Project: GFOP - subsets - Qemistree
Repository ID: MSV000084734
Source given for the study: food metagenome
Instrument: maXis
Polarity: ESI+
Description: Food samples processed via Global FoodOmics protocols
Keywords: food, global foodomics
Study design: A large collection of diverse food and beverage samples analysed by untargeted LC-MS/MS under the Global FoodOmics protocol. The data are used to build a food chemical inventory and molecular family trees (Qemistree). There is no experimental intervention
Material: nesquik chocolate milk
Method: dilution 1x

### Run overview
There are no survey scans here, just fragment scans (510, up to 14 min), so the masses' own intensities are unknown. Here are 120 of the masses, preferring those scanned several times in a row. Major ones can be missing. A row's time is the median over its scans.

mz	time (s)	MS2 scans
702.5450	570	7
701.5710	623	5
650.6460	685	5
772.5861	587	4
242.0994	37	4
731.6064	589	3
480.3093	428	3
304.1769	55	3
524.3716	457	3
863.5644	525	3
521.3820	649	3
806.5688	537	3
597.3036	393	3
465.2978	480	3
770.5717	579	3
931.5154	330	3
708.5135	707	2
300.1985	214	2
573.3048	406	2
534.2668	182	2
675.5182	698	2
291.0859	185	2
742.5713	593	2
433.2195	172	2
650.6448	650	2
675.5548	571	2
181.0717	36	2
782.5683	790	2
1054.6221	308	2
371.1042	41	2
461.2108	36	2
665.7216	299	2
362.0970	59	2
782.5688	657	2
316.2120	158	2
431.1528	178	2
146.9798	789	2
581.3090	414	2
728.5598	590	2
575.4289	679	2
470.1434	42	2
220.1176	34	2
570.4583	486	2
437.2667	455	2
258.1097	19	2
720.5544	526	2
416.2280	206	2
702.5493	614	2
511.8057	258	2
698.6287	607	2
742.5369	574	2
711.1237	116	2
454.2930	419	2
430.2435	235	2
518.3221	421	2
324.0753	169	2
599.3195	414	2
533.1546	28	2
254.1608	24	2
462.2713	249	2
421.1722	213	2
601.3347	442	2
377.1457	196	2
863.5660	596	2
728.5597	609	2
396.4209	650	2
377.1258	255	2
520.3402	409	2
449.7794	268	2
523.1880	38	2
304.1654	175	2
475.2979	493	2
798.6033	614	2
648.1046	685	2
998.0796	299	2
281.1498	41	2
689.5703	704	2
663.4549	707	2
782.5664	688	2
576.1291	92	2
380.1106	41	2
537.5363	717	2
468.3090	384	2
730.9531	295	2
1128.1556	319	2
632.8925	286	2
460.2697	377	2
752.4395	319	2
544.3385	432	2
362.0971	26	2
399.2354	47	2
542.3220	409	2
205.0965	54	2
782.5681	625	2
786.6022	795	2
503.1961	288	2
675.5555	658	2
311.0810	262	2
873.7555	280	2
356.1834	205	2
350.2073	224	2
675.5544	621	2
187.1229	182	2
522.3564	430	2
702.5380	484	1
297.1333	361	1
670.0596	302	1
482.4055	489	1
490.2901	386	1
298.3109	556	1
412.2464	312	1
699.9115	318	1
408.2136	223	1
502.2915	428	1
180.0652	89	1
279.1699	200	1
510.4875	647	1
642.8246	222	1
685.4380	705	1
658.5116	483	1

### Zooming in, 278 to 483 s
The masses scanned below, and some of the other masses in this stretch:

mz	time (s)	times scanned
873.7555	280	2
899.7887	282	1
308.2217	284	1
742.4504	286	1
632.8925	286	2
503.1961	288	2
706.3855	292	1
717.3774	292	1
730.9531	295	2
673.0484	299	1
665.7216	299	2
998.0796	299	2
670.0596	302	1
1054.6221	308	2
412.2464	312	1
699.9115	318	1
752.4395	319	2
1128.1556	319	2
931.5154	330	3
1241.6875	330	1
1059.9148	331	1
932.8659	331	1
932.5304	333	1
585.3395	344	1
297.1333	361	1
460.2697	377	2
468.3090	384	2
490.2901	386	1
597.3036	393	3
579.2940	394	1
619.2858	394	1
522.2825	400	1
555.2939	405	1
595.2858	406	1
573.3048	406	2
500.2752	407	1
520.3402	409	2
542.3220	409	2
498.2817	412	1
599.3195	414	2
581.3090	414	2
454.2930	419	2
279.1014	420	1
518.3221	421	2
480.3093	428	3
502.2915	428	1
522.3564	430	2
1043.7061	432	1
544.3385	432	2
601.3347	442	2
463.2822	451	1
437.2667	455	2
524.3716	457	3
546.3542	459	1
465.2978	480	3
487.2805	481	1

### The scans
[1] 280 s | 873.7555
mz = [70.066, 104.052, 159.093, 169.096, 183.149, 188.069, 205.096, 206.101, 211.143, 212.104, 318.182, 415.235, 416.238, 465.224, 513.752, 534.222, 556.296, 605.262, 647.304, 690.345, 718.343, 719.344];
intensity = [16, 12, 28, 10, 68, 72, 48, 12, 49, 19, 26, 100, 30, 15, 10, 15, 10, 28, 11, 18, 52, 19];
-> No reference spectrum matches. Formula: undetermined. By mass alone: 70.066 C4H8N+. Possible markers: 70.066 (proline immonium).

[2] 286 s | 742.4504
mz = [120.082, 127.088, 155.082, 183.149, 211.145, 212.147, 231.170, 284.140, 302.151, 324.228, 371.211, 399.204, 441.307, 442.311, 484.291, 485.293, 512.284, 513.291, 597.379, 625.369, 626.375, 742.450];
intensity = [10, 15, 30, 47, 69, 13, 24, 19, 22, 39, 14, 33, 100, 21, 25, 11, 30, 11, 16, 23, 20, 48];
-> Tentatively CCC(C)C(NC(=O)C(NC(=O)C1CCCN1C(=O)C(Cc1ccccc1)NC(=O)C1CCCN1C(=O)CN)C(C)CC)C(=O)NC(C(=O)O)C(C)C or a related isomer (C38H59N7O8, [M+H]+). Likely class: Polypeptides.
Candidates for C38H59N7O8 [M+H]+, with the chance of each: CCC(C)C(NC(=O)C(NC(=O)C1CCCN1C(=O)C(Cc1ccccc1)NC(=O)C1CCCN1C(=O)CN)C(C)CC)C(=O)NC(C(=O)O)C(C)C: 0.42 | CCC(C)C(NC(=O)C1CCCN1C(=O)C(Cc1ccccc1)NC(=O)C1CCCN1C(=O)CN)C(=O)NC(CC(C)C)C(=O)NC(C(=O)O)C(C)C: 0.12 | other: 0.46
Assigned peaks: m/z 742.450 C38H60N7O8+ (precursor) | m/z 626.375 C35H52N3O7+ | m/z 324.228 C17H30N3O3+ | m/z 284.140 C16H18N3O2+ | m/z 231.170 C11H23N2O3+ | m/z 211.145 C11H19N2O2+ | m/z 183.149 C10H19N2O+ | m/z 155.082 C7H11N2O2+

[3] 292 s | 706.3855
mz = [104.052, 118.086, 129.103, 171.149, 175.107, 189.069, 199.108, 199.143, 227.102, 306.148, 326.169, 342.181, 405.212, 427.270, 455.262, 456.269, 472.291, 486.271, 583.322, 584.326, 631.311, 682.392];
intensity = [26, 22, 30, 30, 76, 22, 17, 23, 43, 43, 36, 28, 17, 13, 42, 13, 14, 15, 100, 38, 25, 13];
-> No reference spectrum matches. Formula: undetermined. By mass alone: 129.103 C6H13N2O+, 118.086 C5H12NO2+.

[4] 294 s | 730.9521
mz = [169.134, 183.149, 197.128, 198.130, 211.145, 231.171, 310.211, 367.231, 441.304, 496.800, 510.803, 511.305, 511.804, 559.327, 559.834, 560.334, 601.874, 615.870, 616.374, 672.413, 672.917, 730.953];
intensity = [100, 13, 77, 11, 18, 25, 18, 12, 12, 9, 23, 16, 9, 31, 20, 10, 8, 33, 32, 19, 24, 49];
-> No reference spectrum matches. Formula: undetermined. By mass alone: 169.134 C9H17N2O+.

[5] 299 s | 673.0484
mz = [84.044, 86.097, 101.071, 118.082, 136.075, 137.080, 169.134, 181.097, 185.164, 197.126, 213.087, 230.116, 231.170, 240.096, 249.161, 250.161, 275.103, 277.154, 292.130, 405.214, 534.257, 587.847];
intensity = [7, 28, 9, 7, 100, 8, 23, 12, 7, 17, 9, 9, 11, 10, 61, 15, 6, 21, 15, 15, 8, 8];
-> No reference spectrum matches. Formula: undetermined. By mass alone: 169.134 C9H17N2O+, 101.071 C4H9N2O+, 86.097 C5H12N+, 84.044 C4H6NO+. Possible markers: 86.097 (leucine or isoleucine immonium).

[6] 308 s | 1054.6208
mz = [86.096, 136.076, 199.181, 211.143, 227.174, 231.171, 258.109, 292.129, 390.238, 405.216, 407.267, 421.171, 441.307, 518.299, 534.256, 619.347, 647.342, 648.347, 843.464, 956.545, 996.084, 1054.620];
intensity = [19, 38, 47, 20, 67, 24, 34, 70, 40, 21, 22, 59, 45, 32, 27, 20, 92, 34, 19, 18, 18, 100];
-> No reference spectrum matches. Formula: undetermined. By mass alone: 136.076 C8H10NO+, 86.096 C5H12N+. Possible markers: 136.076 (tyrosine immonium), 86.096 (leucine or isoleucine immonium).

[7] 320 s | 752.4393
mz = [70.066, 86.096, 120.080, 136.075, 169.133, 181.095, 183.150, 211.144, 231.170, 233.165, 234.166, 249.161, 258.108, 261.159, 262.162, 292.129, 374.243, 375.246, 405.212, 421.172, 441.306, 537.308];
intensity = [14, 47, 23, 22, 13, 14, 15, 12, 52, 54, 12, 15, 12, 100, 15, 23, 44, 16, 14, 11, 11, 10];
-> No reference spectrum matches. Formula: undetermined. By mass alone: 120.080 C8H10N+, 86.096 C5H12N+, 70.066 C4H8N+. Possible markers: 120.080 (phenylalanine immonium), 86.096 (leucine or isoleucine immonium).

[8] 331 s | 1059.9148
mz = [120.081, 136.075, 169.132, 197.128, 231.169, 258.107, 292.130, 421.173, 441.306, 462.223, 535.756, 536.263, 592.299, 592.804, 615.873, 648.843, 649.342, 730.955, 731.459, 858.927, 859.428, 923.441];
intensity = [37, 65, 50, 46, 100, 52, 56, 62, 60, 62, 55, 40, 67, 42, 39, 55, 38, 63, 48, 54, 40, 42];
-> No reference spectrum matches. Formula: undetermined. By mass alone: 120.081 C8H10N+. Possible markers: 120.081 (phenylalanine immonium).

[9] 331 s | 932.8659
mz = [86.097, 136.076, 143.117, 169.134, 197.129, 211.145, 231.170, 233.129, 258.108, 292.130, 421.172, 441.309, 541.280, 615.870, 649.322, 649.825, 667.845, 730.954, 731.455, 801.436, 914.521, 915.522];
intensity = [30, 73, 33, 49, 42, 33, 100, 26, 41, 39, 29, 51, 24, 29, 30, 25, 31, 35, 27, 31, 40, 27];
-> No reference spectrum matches. Formula: undetermined. By mass alone: 169.134 C9H17N2O+, 136.076 C8H10NO+, 86.097 C5H12N+. Possible markers: 136.076 (tyrosine immonium), 86.097 (leucine or isoleucine immonium).

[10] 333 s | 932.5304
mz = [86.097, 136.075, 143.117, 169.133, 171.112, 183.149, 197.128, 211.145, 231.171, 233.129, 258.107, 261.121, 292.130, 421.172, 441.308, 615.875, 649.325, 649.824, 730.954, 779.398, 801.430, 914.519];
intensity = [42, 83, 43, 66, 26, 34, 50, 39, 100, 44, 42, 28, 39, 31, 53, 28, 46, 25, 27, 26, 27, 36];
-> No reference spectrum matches. Formula: undetermined. Precursor loses H2O to 914.519. By mass alone: 86.097 C5H12N+. Possible markers: 86.097 (leucine or isoleucine immonium).

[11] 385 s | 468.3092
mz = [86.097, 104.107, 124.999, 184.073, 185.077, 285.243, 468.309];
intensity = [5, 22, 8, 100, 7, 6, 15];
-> Fragments are those of a lysophosphatidylcholine. Mass fits LPC 14:0, C22H46NO7P, as [M+H]+.
Assigned peaks: m/z 468.309 C22H47NO7P+ (precursor) | m/z 285.243 C17H33O3+ | m/z 184.073 C5H15NO4P+ | m/z 124.999 C2H6O4P+ | m/z 104.107 C5H14NO+ | m/z 86.097 C5H12N+

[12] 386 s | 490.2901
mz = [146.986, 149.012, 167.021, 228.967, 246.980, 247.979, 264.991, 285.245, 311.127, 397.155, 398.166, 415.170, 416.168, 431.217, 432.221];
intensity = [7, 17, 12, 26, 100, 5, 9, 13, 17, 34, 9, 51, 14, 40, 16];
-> Elutes with scan 11, and together they fit one molecule, C22H46NO7P, as [M+H]+ there and [M+Na]+ here. The ion is then C22H46NNaO7P+.

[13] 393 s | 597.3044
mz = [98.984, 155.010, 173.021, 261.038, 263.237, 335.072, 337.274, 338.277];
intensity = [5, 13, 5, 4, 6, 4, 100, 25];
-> A weak lead: LPI 18:2, C27H49O12P, [M+H]+.
Assigned peaks: m/z 337.274 C21H37O3+ | m/z 335.072 C9H20O11P+ | m/z 263.237 C18H31O+ | m/z 173.021 C3H10O6P+ | m/z 155.010 C3H8O5P+ | m/z 98.984 H4O4P+

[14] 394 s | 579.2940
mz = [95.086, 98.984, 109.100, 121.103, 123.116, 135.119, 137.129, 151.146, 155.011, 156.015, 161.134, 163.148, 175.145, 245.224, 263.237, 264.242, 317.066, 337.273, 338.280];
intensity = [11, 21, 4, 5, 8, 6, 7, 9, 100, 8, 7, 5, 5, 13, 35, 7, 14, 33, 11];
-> Appears at about the same time as scan 13, and the two masses fit one molecule, C27H49O12P, as [M+H]+ there and [M+H-H2O]+ here. That would make the ion C27H48O11P+.
Assigned peaks: m/z 337.273 C21H37O3+ | m/z 317.066 C16H13O7+ | m/z 263.237 C18H31O+ | m/z 245.224 C18H29+ | m/z 163.148 C12H19+ | m/z 155.011 C3H8O5P+ | m/z 123.116 C9H15+ | m/z 109.100 C8H13+ | m/z 98.984 H4O4P+

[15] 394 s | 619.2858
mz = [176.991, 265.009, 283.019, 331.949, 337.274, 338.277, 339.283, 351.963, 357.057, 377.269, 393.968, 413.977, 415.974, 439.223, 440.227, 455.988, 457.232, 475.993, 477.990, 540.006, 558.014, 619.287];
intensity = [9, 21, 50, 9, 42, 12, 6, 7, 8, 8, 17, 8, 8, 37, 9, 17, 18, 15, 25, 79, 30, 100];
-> Appears at about the same time as scan 13, and the two masses fit one molecule, C27H49O12P, as [M+H]+ there and [M+Na]+ here. The ion is then C27H49NaO12P+.

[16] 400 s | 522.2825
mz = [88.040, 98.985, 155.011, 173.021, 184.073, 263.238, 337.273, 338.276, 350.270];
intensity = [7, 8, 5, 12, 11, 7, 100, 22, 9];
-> Probably LPS 18:2, C24H44NO9P, as [M+H]+.
Assigned peaks: m/z 337.273 C21H37O3+ | m/z 263.238 C18H31O+ | m/z 184.073 C5H15NO4P+ | m/z 173.021 C3H10O6P+ | m/z 88.040 C3H6NO2+

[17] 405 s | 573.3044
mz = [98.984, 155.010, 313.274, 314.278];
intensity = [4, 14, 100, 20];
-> Probably LPI 16:0, C25H49O12P, as [M+H]+.
Assigned peaks: m/z 313.274 C19H37O3+ | m/z 155.010 C3H8O5P+ | m/z 98.984 H4O4P+

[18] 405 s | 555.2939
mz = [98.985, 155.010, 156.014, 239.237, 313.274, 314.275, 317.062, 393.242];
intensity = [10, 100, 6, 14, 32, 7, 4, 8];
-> Probably LPI 16:0, C25H49O12P, as [M+H-H2O]+.
Assigned peaks: m/z 317.062 C9H18O10P+ | m/z 313.274 C19H37O3+ | m/z 239.237 C16H31O+ | m/z 155.010 C3H8O5P+ | m/z 98.985 H4O4P+

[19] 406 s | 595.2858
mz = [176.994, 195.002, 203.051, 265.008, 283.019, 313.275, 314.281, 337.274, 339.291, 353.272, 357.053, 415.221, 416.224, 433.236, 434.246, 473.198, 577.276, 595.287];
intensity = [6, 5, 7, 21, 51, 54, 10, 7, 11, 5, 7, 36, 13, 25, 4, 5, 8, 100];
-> Comes out with scan 17, and the two masses fit one molecule, C25H49O12P, as [M+H]+ there and [M+Na]+ here. Probably LPI 16:0, C25H49O12P, as [M+Na]+.
Assigned peaks: m/z 595.287 C25H49NaO12P+ (precursor) | m/z 577.276 C25H47NaO11P+ | m/z 433.236 C21H38O7P+ | m/z 415.221 C19H37NaO6P+ | m/z 357.053 C9H19NaO11P+ | m/z 339.291 C21H39O3+ | m/z 337.274 C21H37O3+ | m/z 313.275 C19H37O3+ | m/z 265.008 C6H11NaO8P+ | m/z 203.051 C6H12NaO6+ | m/z 195.002 C3H9NaO6P+

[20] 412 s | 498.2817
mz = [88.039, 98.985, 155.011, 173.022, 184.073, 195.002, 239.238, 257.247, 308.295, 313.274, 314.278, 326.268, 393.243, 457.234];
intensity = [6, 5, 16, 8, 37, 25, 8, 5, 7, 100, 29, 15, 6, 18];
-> Probably LPS 16:0, C22H44NO9P, as [M+H]+.
Assigned peaks: m/z 326.268 C19H36NO3+ | m/z 313.274 C19H37O3+ | m/z 308.295 C20H38NO+ | m/z 257.247 C16H33O2+ | m/z 239.238 C16H31O+ | m/z 184.073 C5H15NO4P+ | m/z 155.011 C3H8O5P+ | m/z 98.985 H4O4P+ | m/z 88.039 C3H6NO2+

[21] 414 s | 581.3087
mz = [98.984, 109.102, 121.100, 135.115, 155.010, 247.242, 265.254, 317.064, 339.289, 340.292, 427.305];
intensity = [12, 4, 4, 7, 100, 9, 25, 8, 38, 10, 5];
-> A weak lead: LPI 18:1, C27H51O12P, [M+H-H2O]+.
Assigned peaks: m/z 427.305 C24H43O6+ | m/z 339.289 C21H39O3+ | m/z 265.254 C18H33O+ | m/z 247.242 C18H31+ | m/z 155.010 C3H8O5P+ | m/z 121.100 C9H13+ | m/z 109.102 C8H13+ | m/z 98.984 H4O4P+

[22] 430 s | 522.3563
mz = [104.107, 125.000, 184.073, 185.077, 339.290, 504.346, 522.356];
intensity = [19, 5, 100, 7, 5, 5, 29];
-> Fragments are those of a lysophosphatidylcholine. Mass fits LPC 18:1, C26H52NO7P, as [M+H]+.
Assigned peaks: m/z 522.356 C26H53NO7P+ (precursor) | m/z 504.346 C26H51NO6P+ | m/z 339.290 C21H39O3+ | m/z 184.073 C5H15NO4P+ | m/z 125.000 C2H6O4P+ | m/z 104.107 C5H14NO+

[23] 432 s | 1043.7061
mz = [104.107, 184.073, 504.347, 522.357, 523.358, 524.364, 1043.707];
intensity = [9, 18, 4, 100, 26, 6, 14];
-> Elutes with scan 22, and together they fit one molecule, C26H52NO7P, as [M+H]+ there and [2M+H]+ here. So this ion is probably C52H105N2O14P2+.

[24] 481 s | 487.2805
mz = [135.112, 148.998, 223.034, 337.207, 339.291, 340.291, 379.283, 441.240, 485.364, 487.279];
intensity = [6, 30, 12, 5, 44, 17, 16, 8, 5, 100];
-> Ion formula C23H45NaO7P+; adduct and structure open. This ion alone may not settle the call.

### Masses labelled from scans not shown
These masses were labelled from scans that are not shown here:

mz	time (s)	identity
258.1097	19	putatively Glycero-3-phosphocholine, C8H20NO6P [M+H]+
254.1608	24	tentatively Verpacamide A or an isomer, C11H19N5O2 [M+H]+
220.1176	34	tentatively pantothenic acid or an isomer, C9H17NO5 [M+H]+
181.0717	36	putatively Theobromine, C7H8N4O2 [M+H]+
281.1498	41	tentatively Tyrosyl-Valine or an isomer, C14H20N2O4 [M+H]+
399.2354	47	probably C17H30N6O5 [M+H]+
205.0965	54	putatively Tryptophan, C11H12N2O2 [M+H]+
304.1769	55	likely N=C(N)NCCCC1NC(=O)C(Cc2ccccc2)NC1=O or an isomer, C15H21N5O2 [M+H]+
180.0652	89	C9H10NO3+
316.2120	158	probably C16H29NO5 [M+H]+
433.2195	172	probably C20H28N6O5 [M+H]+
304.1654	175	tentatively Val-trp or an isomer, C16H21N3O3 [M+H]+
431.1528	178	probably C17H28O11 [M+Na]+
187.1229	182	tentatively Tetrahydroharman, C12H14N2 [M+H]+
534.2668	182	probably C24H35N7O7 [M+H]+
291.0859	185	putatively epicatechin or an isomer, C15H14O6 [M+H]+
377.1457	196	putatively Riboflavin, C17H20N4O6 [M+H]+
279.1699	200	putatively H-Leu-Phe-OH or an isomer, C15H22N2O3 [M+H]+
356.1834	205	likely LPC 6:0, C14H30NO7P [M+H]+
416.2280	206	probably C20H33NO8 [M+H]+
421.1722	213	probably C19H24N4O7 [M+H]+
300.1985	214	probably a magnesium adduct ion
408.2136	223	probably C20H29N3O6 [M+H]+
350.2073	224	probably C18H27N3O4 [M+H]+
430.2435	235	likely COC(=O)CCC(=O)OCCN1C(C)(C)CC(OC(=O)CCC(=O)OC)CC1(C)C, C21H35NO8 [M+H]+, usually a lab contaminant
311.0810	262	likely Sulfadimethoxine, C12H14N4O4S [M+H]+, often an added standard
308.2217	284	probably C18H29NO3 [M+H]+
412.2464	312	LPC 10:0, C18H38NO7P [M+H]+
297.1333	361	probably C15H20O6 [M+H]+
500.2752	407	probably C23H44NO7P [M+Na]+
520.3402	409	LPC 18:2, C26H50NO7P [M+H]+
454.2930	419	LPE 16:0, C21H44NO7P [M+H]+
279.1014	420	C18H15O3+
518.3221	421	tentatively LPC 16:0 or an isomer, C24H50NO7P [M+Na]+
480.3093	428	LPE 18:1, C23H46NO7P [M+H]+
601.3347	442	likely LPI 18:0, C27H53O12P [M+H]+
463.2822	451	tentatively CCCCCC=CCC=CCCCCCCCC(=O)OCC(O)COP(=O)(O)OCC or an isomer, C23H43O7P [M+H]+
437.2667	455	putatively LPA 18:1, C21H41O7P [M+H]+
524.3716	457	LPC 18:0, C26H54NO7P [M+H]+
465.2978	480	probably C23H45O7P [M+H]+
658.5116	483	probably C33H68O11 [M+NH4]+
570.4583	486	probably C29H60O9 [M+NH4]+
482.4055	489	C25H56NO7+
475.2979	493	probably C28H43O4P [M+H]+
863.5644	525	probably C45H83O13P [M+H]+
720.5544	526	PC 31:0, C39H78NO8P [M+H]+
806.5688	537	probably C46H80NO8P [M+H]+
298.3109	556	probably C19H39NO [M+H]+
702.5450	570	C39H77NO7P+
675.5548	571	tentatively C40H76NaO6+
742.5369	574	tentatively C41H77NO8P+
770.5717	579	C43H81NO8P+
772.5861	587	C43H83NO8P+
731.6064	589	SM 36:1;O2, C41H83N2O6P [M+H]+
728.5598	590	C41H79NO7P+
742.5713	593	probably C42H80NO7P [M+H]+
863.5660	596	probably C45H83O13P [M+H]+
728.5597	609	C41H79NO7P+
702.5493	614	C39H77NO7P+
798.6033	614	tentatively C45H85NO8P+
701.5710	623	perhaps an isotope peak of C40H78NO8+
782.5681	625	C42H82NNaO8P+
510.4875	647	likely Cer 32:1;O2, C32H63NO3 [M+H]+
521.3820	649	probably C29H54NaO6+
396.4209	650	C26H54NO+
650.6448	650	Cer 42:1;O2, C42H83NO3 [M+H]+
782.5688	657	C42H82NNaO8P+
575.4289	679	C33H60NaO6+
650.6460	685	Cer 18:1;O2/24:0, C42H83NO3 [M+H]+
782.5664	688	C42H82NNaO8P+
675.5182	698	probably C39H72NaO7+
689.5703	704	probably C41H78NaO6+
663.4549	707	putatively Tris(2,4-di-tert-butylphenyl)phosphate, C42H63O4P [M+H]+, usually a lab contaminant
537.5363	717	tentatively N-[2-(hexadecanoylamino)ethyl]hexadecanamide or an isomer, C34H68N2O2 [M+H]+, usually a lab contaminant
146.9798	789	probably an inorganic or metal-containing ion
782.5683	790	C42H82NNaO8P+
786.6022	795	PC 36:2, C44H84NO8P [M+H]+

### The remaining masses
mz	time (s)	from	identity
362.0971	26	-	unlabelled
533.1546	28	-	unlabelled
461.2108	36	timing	probably [2M+Na]+ of the molecule that gives 220.1176 (tentatively pantothenic acid or an isomer)
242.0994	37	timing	probably [M+Na]+ of the molecule that gives 220.1176 (tentatively pantothenic acid or an isomer)
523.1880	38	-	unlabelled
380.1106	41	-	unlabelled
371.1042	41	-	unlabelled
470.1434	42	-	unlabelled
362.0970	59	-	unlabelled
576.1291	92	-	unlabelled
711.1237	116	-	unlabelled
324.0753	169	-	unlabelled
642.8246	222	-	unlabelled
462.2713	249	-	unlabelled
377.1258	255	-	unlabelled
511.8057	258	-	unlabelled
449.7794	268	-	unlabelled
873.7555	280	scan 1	unlabelled
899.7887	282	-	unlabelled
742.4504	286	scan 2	tentatively CCC(C)C(NC(=O)C(NC(=O)C1CCCN1C(=O)C(Cc1ccccc1)NC(=O)C1CCCN1C(=O)CN)C(C)CC)C(=O)NC(C(=O)O)C(C)C or an isomer, C38H59N7O8 [M+H]+
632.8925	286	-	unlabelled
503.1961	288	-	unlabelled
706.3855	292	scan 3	unlabelled
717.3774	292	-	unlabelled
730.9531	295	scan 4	unlabelled
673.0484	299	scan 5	unlabelled
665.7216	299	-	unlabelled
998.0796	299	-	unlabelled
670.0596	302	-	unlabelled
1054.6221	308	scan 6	unlabelled
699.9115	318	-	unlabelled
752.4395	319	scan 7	unlabelled
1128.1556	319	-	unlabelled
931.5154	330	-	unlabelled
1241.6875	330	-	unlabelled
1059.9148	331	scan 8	unlabelled
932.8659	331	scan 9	unlabelled
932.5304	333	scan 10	unlabelled
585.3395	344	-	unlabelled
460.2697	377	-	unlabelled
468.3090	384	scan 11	LPC 14:0, C22H46NO7P [M+H]+
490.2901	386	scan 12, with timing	probably [M+Na]+ of the molecule that gives 468.3090 (LPC 14:0)
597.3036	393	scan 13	tentatively LPI 18:2, C27H49O12P [M+H]+
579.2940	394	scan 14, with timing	probably [M+H-H2O]+ of the molecule that gives 597.3036 (tentatively LPI 18:2)
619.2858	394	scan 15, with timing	probably [M+Na]+ of the molecule that gives 597.3036 (tentatively LPI 18:2)
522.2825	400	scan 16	likely LPS 18:2, C24H44NO9P [M+H]+
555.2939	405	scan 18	likely LPI 16:0, C25H49O12P [M+H-H2O]+
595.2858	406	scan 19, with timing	probably [M+Na]+ of the molecule that gives 573.3048 (likely LPI 16:0)
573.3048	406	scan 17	likely LPI 16:0, C25H49O12P [M+H]+
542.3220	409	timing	probably [M+Na]+ of the molecule that gives 520.3402 (LPC 18:2)
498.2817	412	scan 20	likely LPS 16:0, C22H44NO9P [M+H]+
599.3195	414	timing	probably [M+H]+ of the molecule that gives 581.3090 (tentatively LPI 18:1)
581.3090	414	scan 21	tentatively LPI 18:1, C27H51O12P [M+H-H2O]+
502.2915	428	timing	probably [M+Na]+ of the molecule that gives 480.3093 (LPE 18:1)
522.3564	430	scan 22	LPC 18:1, C26H52NO7P [M+H]+
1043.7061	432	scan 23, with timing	probably [2M+H]+ of the molecule that gives 522.3564 (LPC 18:1)
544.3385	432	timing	probably [M+Na]+ of the molecule that gives 522.3564 (LPC 18:1)
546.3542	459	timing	probably [M+Na]+ of the molecule that gives 524.3716 (LPC 18:0)
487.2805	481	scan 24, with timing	probably [M+Na]+ of the molecule that gives 465.2978 (C23H45O7P)
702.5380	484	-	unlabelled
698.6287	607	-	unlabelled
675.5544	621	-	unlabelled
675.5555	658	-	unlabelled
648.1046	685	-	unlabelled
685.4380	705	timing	probably [M+Na]+ of the molecule that gives 663.4549 (putatively Tris(2,4-di-tert-butylphenyl)phosphate), usually a lab contaminant
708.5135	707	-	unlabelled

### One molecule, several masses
- At 34 s, 3 masses probably come from one molecule, tentatively pantothenic acid or an isomer (C9H17NO5): 220.1176 [M+H]+, 242.0994 [M+Na]+ and 461.2108 [2M+Na]+.
- At 384 s, 2 masses probably come from one molecule, LPC 14:0 (C22H46NO7P): 468.3090 [M+H]+ and 490.2901 [M+Na]+.
- At 393 s, 3 masses probably come from one molecule, tentatively LPI 18:2 (C27H49O12P): 597.3036 [M+H]+, 619.2858 [M+Na]+ and 579.2940 [M+H-H2O]+.
- At 406 s, 2 masses probably come from one molecule, likely LPI 16:0 (C25H49O12P): 573.3048 [M+H]+ and 595.2858 [M+Na]+.
- At 409 s, 2 masses probably come from one molecule, LPC 18:2 (C26H50NO7P): 520.3402 [M+H]+ and 542.3220 [M+Na]+.
- At 414 s, 2 masses probably come from one molecule, tentatively LPI 18:1 (C27H51O12P): 581.3090 [M+H-H2O]+ and 599.3195 [M+H]+.
- At 428 s, 2 masses probably come from one molecule, LPE 18:1 (C23H46NO7P): 480.3093 [M+H]+ and 502.2915 [M+Na]+.
- At 430 s, 3 masses probably come from one molecule, LPC 18:1 (C26H52NO7P): 522.3564 [M+H]+, 544.3385 [M+Na]+ and 1043.7061 [2M+H]+.
- At 457 s, 2 masses probably come from one molecule, LPC 18:0 (C26H54NO7P): 524.3716 [M+H]+ and 546.3542 [M+Na]+.
- At 480 s, 2 masses probably come from one molecule, C23H45O7P: 465.2978 [M+H]+ and 487.2805 [M+Na]+.
- At 707 s, 2 masses probably come from one molecule, putatively Tris(2,4-di-tert-butylphenyl)phosphate (C42H63O4P), usually a lab contaminant: 663.4549 [M+H]+ and 685.4380 [M+Na]+.